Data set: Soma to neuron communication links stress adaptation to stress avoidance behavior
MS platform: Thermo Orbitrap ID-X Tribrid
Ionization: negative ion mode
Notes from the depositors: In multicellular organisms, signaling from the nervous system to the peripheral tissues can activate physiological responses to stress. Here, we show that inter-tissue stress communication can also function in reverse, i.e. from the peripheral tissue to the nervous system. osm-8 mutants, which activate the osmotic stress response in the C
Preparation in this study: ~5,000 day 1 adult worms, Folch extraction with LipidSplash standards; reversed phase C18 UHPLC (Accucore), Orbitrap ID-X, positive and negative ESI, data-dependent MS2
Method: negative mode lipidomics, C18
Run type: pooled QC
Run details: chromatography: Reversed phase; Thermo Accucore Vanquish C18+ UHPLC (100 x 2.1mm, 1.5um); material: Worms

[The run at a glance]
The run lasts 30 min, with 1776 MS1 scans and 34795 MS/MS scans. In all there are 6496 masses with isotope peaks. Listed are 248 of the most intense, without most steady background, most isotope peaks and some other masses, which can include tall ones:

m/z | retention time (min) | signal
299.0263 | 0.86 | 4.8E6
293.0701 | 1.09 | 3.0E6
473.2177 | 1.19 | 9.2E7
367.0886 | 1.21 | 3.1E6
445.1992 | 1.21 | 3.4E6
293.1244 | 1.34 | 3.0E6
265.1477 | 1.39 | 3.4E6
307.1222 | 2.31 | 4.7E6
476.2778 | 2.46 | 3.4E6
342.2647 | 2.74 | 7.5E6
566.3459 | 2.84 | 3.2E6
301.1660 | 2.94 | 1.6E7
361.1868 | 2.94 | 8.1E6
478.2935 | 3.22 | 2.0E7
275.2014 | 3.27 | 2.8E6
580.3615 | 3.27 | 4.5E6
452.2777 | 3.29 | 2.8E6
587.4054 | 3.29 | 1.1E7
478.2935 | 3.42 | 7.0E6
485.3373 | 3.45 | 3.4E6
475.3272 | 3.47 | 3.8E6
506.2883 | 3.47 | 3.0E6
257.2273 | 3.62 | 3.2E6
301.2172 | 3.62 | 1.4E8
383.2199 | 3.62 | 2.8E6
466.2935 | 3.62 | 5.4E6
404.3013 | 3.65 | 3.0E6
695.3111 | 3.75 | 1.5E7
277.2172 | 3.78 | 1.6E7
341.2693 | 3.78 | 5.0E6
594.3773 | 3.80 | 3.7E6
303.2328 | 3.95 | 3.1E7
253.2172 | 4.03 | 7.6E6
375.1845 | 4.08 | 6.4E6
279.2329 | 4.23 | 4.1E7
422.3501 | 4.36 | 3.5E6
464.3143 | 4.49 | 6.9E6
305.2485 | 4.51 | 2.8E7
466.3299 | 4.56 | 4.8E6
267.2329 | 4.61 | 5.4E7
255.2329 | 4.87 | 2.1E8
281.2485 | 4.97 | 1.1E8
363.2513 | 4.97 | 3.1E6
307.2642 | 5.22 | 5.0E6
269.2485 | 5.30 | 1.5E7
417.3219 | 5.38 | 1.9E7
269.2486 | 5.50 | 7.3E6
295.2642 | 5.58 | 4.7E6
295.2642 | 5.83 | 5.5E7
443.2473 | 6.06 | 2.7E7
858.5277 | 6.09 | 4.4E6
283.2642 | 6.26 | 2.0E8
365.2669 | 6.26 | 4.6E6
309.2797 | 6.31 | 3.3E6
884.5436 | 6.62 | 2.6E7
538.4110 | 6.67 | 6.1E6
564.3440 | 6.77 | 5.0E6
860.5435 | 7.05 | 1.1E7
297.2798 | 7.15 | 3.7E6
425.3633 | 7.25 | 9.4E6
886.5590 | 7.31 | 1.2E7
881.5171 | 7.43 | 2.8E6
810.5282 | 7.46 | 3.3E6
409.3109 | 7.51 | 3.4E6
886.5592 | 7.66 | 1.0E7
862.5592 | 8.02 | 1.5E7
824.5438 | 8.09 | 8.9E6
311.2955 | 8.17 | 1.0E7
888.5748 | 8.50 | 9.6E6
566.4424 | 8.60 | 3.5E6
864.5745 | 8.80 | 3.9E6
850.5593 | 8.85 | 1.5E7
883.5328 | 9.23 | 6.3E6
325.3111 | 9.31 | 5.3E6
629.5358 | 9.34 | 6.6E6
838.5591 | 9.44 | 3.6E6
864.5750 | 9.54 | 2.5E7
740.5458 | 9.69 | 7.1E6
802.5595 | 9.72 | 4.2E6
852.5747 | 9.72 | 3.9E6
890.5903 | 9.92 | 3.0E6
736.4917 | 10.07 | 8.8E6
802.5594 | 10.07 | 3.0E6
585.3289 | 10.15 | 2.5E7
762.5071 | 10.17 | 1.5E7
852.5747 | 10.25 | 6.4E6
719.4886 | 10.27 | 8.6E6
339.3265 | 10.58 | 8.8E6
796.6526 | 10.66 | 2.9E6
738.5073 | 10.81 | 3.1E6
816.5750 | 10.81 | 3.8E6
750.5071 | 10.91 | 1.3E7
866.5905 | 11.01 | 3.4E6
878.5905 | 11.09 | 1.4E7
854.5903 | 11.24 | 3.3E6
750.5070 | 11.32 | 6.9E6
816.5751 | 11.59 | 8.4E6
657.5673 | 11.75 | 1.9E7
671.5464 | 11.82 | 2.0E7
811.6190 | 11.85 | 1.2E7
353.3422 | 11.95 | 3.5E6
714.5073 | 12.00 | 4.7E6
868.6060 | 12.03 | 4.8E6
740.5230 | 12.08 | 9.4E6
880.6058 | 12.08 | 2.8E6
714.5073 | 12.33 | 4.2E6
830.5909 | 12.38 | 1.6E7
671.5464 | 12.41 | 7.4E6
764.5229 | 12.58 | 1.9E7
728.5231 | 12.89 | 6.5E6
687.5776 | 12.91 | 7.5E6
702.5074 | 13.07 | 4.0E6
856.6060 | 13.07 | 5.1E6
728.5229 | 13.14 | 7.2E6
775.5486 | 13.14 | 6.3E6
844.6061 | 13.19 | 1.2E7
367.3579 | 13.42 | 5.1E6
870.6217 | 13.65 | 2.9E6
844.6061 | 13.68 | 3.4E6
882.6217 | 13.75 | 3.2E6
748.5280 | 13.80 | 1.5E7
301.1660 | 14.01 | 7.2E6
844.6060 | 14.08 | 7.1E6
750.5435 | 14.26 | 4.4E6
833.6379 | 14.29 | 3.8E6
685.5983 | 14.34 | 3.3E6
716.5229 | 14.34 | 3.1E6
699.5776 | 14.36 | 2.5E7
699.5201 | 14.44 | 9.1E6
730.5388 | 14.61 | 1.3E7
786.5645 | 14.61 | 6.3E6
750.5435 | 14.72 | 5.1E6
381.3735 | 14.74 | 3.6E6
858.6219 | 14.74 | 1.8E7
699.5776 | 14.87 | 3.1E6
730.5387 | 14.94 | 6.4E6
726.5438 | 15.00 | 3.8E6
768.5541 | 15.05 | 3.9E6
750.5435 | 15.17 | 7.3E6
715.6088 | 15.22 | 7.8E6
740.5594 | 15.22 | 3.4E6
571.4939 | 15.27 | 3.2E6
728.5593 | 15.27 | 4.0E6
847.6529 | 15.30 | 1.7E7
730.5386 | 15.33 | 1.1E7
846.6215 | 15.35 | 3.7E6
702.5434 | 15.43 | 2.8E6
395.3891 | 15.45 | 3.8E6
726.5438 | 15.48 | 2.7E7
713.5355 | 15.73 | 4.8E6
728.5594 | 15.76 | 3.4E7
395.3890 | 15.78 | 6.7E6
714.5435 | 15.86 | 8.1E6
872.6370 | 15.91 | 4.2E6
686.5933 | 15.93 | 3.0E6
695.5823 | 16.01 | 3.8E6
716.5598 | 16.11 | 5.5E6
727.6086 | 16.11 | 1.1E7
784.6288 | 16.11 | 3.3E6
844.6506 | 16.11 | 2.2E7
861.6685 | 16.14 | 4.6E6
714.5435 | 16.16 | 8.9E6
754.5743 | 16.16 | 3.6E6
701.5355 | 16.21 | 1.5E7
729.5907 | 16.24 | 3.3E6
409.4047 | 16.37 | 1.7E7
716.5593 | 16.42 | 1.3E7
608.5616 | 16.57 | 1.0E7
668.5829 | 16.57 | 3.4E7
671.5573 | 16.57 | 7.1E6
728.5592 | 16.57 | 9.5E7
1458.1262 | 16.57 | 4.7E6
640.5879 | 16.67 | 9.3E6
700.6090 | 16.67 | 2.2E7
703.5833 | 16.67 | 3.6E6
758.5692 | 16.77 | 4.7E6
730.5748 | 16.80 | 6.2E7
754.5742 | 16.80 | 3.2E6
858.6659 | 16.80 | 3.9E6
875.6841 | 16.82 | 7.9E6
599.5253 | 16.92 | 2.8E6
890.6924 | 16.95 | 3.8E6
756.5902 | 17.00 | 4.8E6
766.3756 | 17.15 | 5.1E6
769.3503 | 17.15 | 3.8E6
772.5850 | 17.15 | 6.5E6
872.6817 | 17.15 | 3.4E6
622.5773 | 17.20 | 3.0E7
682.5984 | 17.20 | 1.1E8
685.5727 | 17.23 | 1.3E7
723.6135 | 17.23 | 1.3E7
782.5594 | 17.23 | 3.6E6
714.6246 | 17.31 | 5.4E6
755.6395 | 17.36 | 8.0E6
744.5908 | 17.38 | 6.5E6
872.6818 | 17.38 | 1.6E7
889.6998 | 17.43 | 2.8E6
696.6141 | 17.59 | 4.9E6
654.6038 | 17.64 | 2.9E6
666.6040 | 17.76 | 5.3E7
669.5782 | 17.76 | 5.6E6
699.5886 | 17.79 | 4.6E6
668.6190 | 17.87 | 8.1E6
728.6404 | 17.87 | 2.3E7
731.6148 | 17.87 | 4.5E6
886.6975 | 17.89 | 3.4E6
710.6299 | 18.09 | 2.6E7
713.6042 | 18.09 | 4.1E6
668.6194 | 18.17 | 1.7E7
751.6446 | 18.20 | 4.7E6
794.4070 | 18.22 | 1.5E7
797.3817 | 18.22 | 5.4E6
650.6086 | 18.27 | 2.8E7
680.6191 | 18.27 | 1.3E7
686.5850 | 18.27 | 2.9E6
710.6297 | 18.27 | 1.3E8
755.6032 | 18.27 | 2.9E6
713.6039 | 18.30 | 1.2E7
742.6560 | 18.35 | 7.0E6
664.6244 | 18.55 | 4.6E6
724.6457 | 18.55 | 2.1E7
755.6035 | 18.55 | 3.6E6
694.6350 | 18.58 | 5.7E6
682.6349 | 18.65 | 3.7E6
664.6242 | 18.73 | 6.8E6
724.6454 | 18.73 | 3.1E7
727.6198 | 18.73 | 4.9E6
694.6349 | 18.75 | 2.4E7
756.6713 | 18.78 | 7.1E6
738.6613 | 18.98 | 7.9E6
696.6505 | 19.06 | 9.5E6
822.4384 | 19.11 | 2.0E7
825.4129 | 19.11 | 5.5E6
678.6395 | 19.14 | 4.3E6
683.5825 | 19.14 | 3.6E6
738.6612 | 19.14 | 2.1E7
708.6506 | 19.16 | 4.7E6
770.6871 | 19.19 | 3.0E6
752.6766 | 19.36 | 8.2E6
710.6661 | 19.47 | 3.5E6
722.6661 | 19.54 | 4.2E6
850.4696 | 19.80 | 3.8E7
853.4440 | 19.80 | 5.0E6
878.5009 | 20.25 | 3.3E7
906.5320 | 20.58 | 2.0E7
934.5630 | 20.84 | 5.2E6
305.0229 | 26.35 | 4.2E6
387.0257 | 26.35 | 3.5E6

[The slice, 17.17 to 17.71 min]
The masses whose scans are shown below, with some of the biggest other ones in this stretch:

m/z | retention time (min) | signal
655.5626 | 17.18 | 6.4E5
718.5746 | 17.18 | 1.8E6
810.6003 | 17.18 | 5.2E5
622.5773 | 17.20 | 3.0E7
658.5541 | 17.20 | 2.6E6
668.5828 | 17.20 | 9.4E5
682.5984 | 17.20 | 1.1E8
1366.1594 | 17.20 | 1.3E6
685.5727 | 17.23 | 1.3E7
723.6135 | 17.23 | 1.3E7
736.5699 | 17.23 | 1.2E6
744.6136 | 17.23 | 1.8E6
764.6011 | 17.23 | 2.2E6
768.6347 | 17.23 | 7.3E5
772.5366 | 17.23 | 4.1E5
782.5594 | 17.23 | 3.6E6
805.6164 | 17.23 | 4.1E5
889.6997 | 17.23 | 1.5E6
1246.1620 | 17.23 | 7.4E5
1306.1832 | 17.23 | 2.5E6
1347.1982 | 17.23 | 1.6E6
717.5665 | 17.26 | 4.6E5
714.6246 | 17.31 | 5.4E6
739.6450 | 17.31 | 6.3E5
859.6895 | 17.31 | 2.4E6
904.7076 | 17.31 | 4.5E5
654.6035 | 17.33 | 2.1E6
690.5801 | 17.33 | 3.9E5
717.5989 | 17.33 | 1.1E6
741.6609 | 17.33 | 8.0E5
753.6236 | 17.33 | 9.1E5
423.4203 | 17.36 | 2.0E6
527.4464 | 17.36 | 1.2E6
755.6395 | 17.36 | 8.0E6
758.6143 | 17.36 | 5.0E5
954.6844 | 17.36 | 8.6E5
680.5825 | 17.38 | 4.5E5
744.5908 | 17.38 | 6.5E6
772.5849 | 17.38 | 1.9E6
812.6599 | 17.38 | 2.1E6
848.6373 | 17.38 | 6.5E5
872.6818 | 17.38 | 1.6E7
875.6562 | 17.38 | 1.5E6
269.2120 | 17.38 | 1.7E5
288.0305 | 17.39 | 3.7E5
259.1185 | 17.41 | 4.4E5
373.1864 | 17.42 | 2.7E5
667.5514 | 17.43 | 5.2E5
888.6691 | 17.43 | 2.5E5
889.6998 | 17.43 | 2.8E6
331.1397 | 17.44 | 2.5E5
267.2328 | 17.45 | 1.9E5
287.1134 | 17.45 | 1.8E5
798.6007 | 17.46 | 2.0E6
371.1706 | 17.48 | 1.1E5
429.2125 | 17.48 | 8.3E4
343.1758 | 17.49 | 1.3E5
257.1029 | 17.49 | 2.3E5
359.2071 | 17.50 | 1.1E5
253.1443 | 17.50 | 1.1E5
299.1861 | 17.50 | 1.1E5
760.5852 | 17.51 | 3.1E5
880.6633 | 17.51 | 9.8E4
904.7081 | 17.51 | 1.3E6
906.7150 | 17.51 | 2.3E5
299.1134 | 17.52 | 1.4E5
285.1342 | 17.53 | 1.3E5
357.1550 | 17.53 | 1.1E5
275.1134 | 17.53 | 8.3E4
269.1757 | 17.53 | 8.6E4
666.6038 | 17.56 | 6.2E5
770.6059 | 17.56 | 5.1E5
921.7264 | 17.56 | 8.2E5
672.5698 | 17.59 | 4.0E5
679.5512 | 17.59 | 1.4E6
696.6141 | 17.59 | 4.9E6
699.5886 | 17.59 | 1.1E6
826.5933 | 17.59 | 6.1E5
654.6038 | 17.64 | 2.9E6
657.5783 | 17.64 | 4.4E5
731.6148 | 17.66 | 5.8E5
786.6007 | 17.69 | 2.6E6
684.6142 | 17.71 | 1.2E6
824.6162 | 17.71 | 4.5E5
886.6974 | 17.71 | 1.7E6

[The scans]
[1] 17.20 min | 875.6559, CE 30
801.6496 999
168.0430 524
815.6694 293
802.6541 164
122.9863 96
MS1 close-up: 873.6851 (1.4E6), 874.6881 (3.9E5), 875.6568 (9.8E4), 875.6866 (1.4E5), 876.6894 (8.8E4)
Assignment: Tentative composition C48H93NO10P-. The selected precursor is its M+1 isotope peak. The spectrum may be mixed.

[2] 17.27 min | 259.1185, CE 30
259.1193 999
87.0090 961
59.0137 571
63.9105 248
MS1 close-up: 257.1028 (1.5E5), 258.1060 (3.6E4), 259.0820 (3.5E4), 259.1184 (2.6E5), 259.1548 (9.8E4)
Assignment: Likely formula C12H20O6 ([M-H]-, ion C12H19O6-). (p = 0.72).
Assigned peaks:
59.0137 C2H3O2-
87.0090 C3H3O3-
259.1193 precursor
Structure candidates for C12H20O6 [M-H]-, most likely first:
8-[(2S,4S)-2,4-dihydroxy-3-oxooxolan-2-yl]octanoic acid, O=C(O)CCCCCCCC1(O)OCC(O)C1=O: 18%
2-heptan-3-yl-1,3-dioxolane-4,5-dicarboxylic acid, CCCCC(CC)C1OC(C(=O)O)C(C(=O)O)O1: 4%
not listed: 78%

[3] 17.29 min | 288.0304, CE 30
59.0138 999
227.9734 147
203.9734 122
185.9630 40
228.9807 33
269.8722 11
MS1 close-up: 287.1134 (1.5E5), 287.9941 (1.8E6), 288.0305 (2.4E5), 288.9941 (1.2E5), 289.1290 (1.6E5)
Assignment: Formula candidates: C11H12Cl2N3O2-, score 0.11. The spectrum may be mixed.

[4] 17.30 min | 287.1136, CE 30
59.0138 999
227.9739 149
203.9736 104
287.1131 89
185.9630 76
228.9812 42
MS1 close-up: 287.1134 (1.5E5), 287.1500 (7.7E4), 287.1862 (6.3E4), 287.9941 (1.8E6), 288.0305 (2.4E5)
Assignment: Tentative composition C13H19O7-. (p = 0.56) The spectrum may be mixed.
Assigned peaks:
59.0138 C2H3O2-
287.1131 precursor

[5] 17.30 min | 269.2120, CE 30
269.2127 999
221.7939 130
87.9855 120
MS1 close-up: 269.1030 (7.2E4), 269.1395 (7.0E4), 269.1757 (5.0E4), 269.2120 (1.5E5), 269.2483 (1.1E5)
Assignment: Composition C16H29O3-; not identified further. This scan alone may not settle the call. The spectrum may be mixed.

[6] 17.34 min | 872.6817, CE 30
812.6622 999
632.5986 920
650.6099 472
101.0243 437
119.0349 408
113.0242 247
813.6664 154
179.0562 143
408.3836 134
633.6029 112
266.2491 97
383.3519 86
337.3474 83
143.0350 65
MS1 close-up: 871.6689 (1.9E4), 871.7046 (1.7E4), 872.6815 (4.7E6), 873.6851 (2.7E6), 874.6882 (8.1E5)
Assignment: Likely formula C47H91NO9 ([M+CH3COO]-, ion C49H94NO11-). (p = 0.99). Likely class: Sphingolipids.
Assigned peaks:
101.0243 C4H5O3-
113.0242 C5H5O3-
119.0349 C4H7O4-
143.0350 C6H7O4-
179.0562 C6H11O6-
266.2491 C17H32NO-
337.3474 C23H45O-
408.3836 C26H50NO2-
632.5986 C41H78NO3-
650.6099 C41H80NO4-
812.6622 C47H90NO9- (C2H4O2 lost)

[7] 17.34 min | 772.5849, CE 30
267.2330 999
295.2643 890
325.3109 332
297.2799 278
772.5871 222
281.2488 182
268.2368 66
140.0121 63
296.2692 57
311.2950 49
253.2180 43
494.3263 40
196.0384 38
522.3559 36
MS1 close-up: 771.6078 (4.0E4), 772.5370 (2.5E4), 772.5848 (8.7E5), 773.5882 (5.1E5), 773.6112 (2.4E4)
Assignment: Fragments are those of a phosphatidylethanolamine. Mass fits PE 38:1, C43H84NO8P, as [M-H]-.
Assigned peaks:
140.0121 C2H7NO4P-
253.2180 C16H29O2-
267.2330 C17H31O2-
281.2488 C18H33O2-
295.2643 C19H35O2-
297.2799 C19H37O2-
311.2950 C20H39O2-
325.3109 C21H41O2-
772.5871 precursor

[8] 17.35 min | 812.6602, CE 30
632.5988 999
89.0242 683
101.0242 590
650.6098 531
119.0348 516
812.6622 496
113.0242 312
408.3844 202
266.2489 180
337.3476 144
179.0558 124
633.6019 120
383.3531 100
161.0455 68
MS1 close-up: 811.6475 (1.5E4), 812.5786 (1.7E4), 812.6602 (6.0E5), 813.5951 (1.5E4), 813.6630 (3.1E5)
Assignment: Comes out with scan 6, and the two masses fit one molecule, C47H91NO9, as [M+CH3COO]- there and [M-H]- here. [M-H]- of HexCer 41:1;O3, C47H91NO9. (p = 0.98).
Assigned peaks:
89.0242 C3H5O3-
101.0242 C4H5O3-
113.0242 C5H5O3-
119.0348 C4H7O4-
161.0455 C6H9O5-
179.0558 C6H11O6-
266.2489 C17H32NO-
337.3476 C23H45O-
383.3531 C24H47O3-
408.3844 C26H50NO2-
632.5988 C41H78NO3-
650.6098 C41H80NO4-
812.6622 precursor

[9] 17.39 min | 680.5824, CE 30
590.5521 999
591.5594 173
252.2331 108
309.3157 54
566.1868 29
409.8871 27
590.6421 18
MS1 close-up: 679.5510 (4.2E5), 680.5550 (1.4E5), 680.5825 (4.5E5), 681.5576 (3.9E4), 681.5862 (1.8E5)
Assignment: Tentative composition C41H78NO6-. Another ion of the same compound would help confirm this. (p = 0.62).
Assigned peaks:
252.2331 C16H30NO-
309.3157 C21H41O-
590.5521 C38H72NO3- (C3H6O3 lost)

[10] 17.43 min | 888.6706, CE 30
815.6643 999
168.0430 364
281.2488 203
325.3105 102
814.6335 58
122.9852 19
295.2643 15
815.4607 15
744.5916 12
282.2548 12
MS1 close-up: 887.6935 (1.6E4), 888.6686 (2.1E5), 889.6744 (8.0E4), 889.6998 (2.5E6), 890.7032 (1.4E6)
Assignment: PC 18:1_21:0, C47H92NO8P, [M+CH3COO]-; phosphatidylcholine by its class-specific fragments. Chain lengths come from the fragments; sn-positions and double-bond positions are open.
Assigned peaks:
168.0430 C4H11NO4P-
281.2488 C18H33O2-
325.3105 C21H41O2-
814.6335 C46H89NO8P- (C3H6O2 lost)

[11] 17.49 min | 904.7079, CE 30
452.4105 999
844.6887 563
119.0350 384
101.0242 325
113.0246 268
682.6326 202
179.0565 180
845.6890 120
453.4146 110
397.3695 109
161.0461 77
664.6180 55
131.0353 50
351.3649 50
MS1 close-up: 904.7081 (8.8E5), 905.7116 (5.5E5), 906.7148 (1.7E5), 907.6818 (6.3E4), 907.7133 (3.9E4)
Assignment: Likely formula C48H95NO10 ([M+CH3COO]-, ion C50H98NO12-). (p = 0.96).
Assigned peaks:
101.0242 C4H5O3-
113.0246 C5H5O3-
119.0350 C4H7O4-
131.0353 C5H7O4-
161.0461 C6H9O5-
179.0565 C6H11O6-
397.3695 C25H49O3-
452.4105 C28H54NO3-
844.6887 C48H94NO10- (C2H4O2 lost)

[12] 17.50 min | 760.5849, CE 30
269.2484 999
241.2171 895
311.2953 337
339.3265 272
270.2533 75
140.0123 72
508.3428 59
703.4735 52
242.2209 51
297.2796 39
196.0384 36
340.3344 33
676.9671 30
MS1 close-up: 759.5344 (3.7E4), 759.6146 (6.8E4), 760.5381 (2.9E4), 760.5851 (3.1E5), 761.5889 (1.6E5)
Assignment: phosphatidylethanolamine; PE 37:0; C42H84NO8P; [M-H]-.
Assigned peaks:
140.0123 C2H7NO4P-
241.2171 C15H29O2-
269.2484 C17H33O2-
311.2953 C20H39O2-
339.3265 C22H43O2-

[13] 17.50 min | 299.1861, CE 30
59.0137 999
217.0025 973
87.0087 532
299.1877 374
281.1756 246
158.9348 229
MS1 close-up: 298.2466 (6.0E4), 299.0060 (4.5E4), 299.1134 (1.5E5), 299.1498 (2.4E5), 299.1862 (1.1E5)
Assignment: Composition C16H27O5-; not identified further. (p = 0.91).
Assigned peaks:
59.0137 C2H3O2-
87.0087 C3H3O3-
281.1756 C16H25O4- (H2O lost)
299.1877 precursor

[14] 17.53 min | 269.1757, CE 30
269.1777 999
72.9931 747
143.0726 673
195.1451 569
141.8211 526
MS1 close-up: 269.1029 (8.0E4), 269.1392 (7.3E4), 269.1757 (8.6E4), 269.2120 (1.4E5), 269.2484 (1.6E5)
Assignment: Tentative composition C15H25O4-. The spectrum may be mixed.

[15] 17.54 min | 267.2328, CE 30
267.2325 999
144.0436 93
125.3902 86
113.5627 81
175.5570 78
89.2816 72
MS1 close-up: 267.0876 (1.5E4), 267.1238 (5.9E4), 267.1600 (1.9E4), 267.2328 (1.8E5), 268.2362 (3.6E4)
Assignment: Tentative composition C17H31O2-. This scan alone may not settle the call.

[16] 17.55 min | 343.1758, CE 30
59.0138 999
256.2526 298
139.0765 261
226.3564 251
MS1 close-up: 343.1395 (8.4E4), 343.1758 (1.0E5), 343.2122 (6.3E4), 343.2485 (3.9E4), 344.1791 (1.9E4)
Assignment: Composition C17H27O7-; not identified further. (p = 0.99) The spectrum may be mixed.
Assigned peaks:
59.0138 C2H3O2-
139.0765 C8H11O2-

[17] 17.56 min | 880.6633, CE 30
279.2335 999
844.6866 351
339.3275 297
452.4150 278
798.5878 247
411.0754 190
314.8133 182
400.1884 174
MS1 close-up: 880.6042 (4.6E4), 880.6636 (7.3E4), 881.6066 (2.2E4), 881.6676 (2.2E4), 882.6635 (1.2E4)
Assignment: Appears at about the same time as scan 11, and the two masses fit one molecule, C48H95NO10, as [M+CH3COO]- there and [M+Cl]- here. Likely the lipid HexCer 42:0;O4 (C48H95NO10, [M+Cl]-). Another ion of the same compound would help confirm this. (p = 0.76).
Assigned peaks:
279.2335 C18H31O2-
339.3275 C22H43O2-
798.5878 C42H85ClNO10- (C6H10 lost)
844.6866 C48H94NO10- (HCl lost)

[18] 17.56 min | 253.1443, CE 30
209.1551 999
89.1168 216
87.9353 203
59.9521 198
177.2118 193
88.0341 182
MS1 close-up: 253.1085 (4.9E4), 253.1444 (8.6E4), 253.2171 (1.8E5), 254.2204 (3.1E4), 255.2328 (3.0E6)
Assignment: Likely formula C14H22O4 ([M-H]-, ion C14H21O4-). (p = 0.80) The spectrum may be mixed.
Assigned peaks:
209.1551 C13H21O2- (CO2 lost)
Structure candidates for C14H22O4 [M-H]-, most likely first:
C=C1C(=O)OC(CCCCCCCC)C1C(=O)O: 26%
not listed: 74%

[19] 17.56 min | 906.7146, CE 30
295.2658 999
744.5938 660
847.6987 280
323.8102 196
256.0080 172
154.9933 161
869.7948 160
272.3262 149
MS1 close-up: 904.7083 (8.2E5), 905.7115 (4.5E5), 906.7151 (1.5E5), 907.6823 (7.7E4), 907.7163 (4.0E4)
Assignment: Tentative composition C50H98NO12-. The selected precursor is its M+2 isotope peak.

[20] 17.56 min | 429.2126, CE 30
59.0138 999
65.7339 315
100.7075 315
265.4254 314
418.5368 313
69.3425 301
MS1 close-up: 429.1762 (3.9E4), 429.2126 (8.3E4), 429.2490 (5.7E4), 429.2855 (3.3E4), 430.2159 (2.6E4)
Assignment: Tentative composition C21H33O9-. This scan alone may not settle the call. Some main peaks are unassigned, so the spectrum may be mixed. The spectrum may be mixed.

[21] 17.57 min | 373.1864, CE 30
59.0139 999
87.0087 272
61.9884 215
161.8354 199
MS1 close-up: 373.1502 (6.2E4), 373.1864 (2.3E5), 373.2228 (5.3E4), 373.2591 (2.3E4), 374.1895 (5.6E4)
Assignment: Tentative composition C18H29O8-. (p = 0.90).
Assigned peaks:
59.0139 C2H3O2-
87.0087 C3H3O3-

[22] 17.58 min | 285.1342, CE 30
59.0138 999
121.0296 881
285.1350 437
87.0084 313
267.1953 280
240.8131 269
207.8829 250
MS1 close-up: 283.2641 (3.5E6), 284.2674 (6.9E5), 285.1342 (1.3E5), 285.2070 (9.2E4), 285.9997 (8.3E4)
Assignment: Tentative composition C14H21O6-. (p = 0.55) The spectrum may be mixed.
Assigned peaks:
59.0138 C2H3O2-
87.0084 C3H3O3-
121.0296 C7H5O2-
285.1350 precursor

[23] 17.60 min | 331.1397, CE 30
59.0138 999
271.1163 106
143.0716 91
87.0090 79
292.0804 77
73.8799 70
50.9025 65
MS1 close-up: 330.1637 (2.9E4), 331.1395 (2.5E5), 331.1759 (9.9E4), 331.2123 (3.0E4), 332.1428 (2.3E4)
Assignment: Composition C15H23O8-; not identified further. (p = 0.99).
Assigned peaks:
59.0138 C2H3O2-
87.0090 C3H3O3-
143.0716 C7H11O3-

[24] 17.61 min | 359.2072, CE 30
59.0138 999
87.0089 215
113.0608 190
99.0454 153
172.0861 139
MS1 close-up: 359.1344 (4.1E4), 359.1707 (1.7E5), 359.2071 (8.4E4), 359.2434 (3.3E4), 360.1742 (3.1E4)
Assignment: Composition C18H31O7-; not identified further. (p = 0.94).
Assigned peaks:
59.0138 C2H3O2-
87.0089 C3H3O3-
99.0454 C5H7O2-
113.0608 C6H9O2-

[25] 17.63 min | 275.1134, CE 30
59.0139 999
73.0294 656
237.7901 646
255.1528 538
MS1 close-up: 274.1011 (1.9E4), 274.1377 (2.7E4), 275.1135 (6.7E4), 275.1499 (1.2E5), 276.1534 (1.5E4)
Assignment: Composition C12H19O7-; not identified further. (p = 0.95).
Assigned peaks:
59.0139 C2H3O2-
73.0294 C3H5O2-

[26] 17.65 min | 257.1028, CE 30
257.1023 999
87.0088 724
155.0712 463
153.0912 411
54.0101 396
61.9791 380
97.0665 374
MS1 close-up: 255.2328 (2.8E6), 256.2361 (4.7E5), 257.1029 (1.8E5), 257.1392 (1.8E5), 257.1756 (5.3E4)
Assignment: Composition C12H17O6-; not identified further. (p = 0.98).
Assigned peaks:
87.0088 C3H3O3-
97.0665 C6H9O-
153.0912 C9H13O2-
155.0712 C8H11O3-
257.1023 precursor

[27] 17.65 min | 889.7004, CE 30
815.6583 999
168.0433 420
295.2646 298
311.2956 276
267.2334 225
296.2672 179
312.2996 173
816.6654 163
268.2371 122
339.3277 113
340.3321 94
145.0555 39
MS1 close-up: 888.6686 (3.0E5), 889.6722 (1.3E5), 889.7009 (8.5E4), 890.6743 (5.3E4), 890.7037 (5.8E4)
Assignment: Composition C49H98N2O9P-; not identified further. The spectrum may be mixed.

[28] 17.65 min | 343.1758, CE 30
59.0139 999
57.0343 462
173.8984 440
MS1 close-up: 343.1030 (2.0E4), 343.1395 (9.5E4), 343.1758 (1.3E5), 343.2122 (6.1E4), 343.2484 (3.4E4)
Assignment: Composition C17H27O7-; not identified further. (p = 0.95).
Assigned peaks:
57.0343 C3H5O-
59.0139 C2H3O2-

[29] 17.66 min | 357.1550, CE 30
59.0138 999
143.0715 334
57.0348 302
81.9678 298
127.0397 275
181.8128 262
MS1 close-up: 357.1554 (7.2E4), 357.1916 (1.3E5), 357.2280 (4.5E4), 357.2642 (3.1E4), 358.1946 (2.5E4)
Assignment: Composition C17H25O8-; not identified further. This scan alone may not settle the call. (p = 0.95) The spectrum may be mixed.
Assigned peaks:
57.0348 C3H5O-
59.0138 C2H3O2-
127.0397 C6H7O3-
143.0715 C7H11O3-

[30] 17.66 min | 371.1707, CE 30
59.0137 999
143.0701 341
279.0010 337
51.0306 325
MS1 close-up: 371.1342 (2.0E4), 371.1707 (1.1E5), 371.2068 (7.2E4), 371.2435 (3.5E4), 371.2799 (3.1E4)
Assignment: Tentative composition C18H27O8-. The spectrum may be mixed.

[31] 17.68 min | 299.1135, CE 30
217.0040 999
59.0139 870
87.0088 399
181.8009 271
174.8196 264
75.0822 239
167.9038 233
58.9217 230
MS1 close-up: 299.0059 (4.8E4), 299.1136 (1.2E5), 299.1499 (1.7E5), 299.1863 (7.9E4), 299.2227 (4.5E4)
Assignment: Tentative composition C14H19O7-. This scan alone may not settle the call. The spectrum may be mixed.

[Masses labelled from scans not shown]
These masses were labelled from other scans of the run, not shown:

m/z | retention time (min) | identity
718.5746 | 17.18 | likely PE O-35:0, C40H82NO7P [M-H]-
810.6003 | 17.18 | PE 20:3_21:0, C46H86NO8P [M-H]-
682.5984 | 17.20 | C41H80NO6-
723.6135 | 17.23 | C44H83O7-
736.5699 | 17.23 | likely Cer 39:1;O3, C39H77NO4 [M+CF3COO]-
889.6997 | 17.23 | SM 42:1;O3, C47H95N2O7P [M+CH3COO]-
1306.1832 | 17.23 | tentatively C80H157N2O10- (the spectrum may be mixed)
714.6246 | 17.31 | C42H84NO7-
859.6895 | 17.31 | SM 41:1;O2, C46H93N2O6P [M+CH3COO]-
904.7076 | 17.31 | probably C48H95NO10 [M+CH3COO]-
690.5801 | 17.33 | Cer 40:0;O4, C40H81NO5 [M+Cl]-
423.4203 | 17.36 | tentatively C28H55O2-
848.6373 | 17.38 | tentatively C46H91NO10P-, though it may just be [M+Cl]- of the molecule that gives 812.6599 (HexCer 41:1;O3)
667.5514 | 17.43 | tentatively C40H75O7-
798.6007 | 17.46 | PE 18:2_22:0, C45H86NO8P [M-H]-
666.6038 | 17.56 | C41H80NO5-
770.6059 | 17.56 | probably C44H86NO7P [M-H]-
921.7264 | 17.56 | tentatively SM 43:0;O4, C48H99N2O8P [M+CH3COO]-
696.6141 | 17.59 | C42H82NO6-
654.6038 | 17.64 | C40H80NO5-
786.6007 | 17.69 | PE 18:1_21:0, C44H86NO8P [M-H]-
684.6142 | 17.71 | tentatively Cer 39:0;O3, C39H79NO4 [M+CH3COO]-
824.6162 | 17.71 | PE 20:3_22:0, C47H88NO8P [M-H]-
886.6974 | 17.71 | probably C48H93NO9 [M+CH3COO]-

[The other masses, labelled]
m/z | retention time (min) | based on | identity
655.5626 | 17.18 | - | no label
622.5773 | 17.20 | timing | probably [M-H]- of the molecule that gives 736.5699 (likely Cer 39:1;O3)
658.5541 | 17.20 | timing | probably [M+Cl]- of the molecule that gives 736.5699 (likely Cer 39:1;O3)
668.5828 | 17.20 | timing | probably [M+HCOO]- of the molecule that gives 736.5699 (likely Cer 39:1;O3)
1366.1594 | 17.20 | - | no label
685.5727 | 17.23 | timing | probably [M+NO3]- of the molecule that gives 736.5699 (likely Cer 39:1;O3)
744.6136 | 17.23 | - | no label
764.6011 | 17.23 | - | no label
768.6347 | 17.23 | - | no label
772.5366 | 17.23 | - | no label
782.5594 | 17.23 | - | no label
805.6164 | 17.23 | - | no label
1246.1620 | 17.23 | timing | probably [2M-H]- of the molecule that gives 736.5699 (likely Cer 39:1;O3)
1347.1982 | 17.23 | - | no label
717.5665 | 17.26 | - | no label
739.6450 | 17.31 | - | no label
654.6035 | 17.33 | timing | probably [M-H]- of the molecule that gives 690.5801 (Cer 40:0;O4)
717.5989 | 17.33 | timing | probably [M+NO3]- of the molecule that gives 690.5801 (Cer 40:0;O4)
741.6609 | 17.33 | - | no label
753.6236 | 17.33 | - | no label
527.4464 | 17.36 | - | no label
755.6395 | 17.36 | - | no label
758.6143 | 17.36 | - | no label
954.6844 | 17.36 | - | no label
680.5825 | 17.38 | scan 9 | tentatively C41H78NO6-
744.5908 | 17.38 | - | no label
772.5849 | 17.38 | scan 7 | PE 38:1, C43H84NO8P [M-H]-
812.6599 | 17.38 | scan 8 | HexCer 41:1;O3, C47H91NO9 [M-H]-
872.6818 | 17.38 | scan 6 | probably C47H91NO9 [M+CH3COO]-
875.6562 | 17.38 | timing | probably [M+NO3]- of the molecule that gives 812.6599 (HexCer 41:1;O3)
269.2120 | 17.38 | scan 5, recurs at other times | probably C16H29O3- (the spectrum may be mixed) (perhaps background, or a peak's tail)
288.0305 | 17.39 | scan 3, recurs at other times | no label (perhaps background, or a peak's tail)
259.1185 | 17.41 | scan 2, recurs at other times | probably C12H20O6 [M-H]- (perhaps background, or a peak's tail)
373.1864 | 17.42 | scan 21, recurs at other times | tentatively C18H29O8- (perhaps background, or a peak's tail)
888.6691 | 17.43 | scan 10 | PC 18:1_21:0, C47H92NO8P [M+CH3COO]-
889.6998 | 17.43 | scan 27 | probably C49H98N2O9P- (the spectrum may be mixed)
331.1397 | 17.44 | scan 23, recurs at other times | C15H23O8- (perhaps background, or a peak's tail)
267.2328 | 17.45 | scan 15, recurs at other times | tentatively C17H31O2- (perhaps background, or a peak's tail)
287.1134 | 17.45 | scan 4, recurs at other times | tentatively C13H19O7- (the spectrum may be mixed) (perhaps background, or a peak's tail)
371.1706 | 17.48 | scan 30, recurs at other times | tentatively C18H27O8- (the spectrum may be mixed) (perhaps background, or a peak's tail)
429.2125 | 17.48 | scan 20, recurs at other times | tentatively C21H33O9- (the spectrum may be mixed) (perhaps background, or a peak's tail)
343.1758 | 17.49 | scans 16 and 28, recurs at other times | C17H27O7- (the spectrum may be mixed) (perhaps background, or a peak's tail)
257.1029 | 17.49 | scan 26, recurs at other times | C12H17O6- (perhaps background, or a peak's tail)
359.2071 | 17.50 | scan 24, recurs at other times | C18H31O7- (perhaps background, or a peak's tail)
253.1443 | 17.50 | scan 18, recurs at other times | probably C14H22O4 [M-H]- (the spectrum may be mixed) (perhaps background, or a peak's tail)
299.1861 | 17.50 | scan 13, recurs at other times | C16H27O5- (perhaps background, or a peak's tail)
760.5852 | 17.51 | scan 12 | PE 37:0, C42H84NO8P [M-H]-
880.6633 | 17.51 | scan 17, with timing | probably [M+Cl]- of the molecule that gives 904.7081 (C48H95NO10)
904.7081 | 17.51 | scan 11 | probably C48H95NO10 [M+CH3COO]-
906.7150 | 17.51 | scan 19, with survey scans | probably an isotope peak of 904.7081
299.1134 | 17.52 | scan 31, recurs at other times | tentatively C14H19O7- (the spectrum may be mixed) (perhaps background, or a peak's tail)
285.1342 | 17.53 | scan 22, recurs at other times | tentatively C14H21O6- (the spectrum may be mixed) (perhaps background, or a peak's tail)
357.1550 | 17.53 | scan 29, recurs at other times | probably C17H25O8- (the spectrum may be mixed) (perhaps background, or a peak's tail)
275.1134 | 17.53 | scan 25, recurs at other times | C12H19O7- (perhaps background, or a peak's tail)
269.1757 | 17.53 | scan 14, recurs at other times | tentatively C15H25O4- (the spectrum may be mixed) (perhaps background, or a peak's tail)
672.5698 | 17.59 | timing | probably [M+Cl]- of the molecule that gives 696.6141 (C40H79NO4)
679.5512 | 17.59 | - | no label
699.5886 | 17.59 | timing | probably [M+NO3]- of the molecule that gives 696.6141 (C40H79NO4)
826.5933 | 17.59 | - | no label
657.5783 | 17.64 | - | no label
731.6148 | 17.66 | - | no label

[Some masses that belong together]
- At 17.23 min, 6 masses probably come from one molecule, likely Cer 39:1;O3 (C39H77NO4): 736.5699 [M+CF3COO]-, 622.5773 [M-H]-, 668.5828 [M+HCOO]-, 658.5541 [M+Cl]-, 685.5727 [M+NO3]- and 1246.1620 [2M-H]-.
- At 17.33 min, 3 masses probably come from one molecule, Cer 40:0;O4 (C40H81NO5): 690.5801 [M+Cl]-, 654.6035 [M-H]- and 717.5989 [M+NO3]-.
- At 17.38 min, 2 masses probably come from one molecule, HexCer 41:1;O3 (C47H91NO9): 812.6599 [M-H]- and 875.6562 [M+NO3]-.
- At 17.51 min, 2 masses probably come from one molecule, C48H95NO10: 904.7081 [M+CH3COO]- and 880.6633 [M+Cl]-.
- At 17.59 min, 3 masses probably come from one molecule, C40H79NO4: 696.6141 [M+CH3COO]-, 672.5698 [M+Cl]- and 699.5886 [M+NO3]-.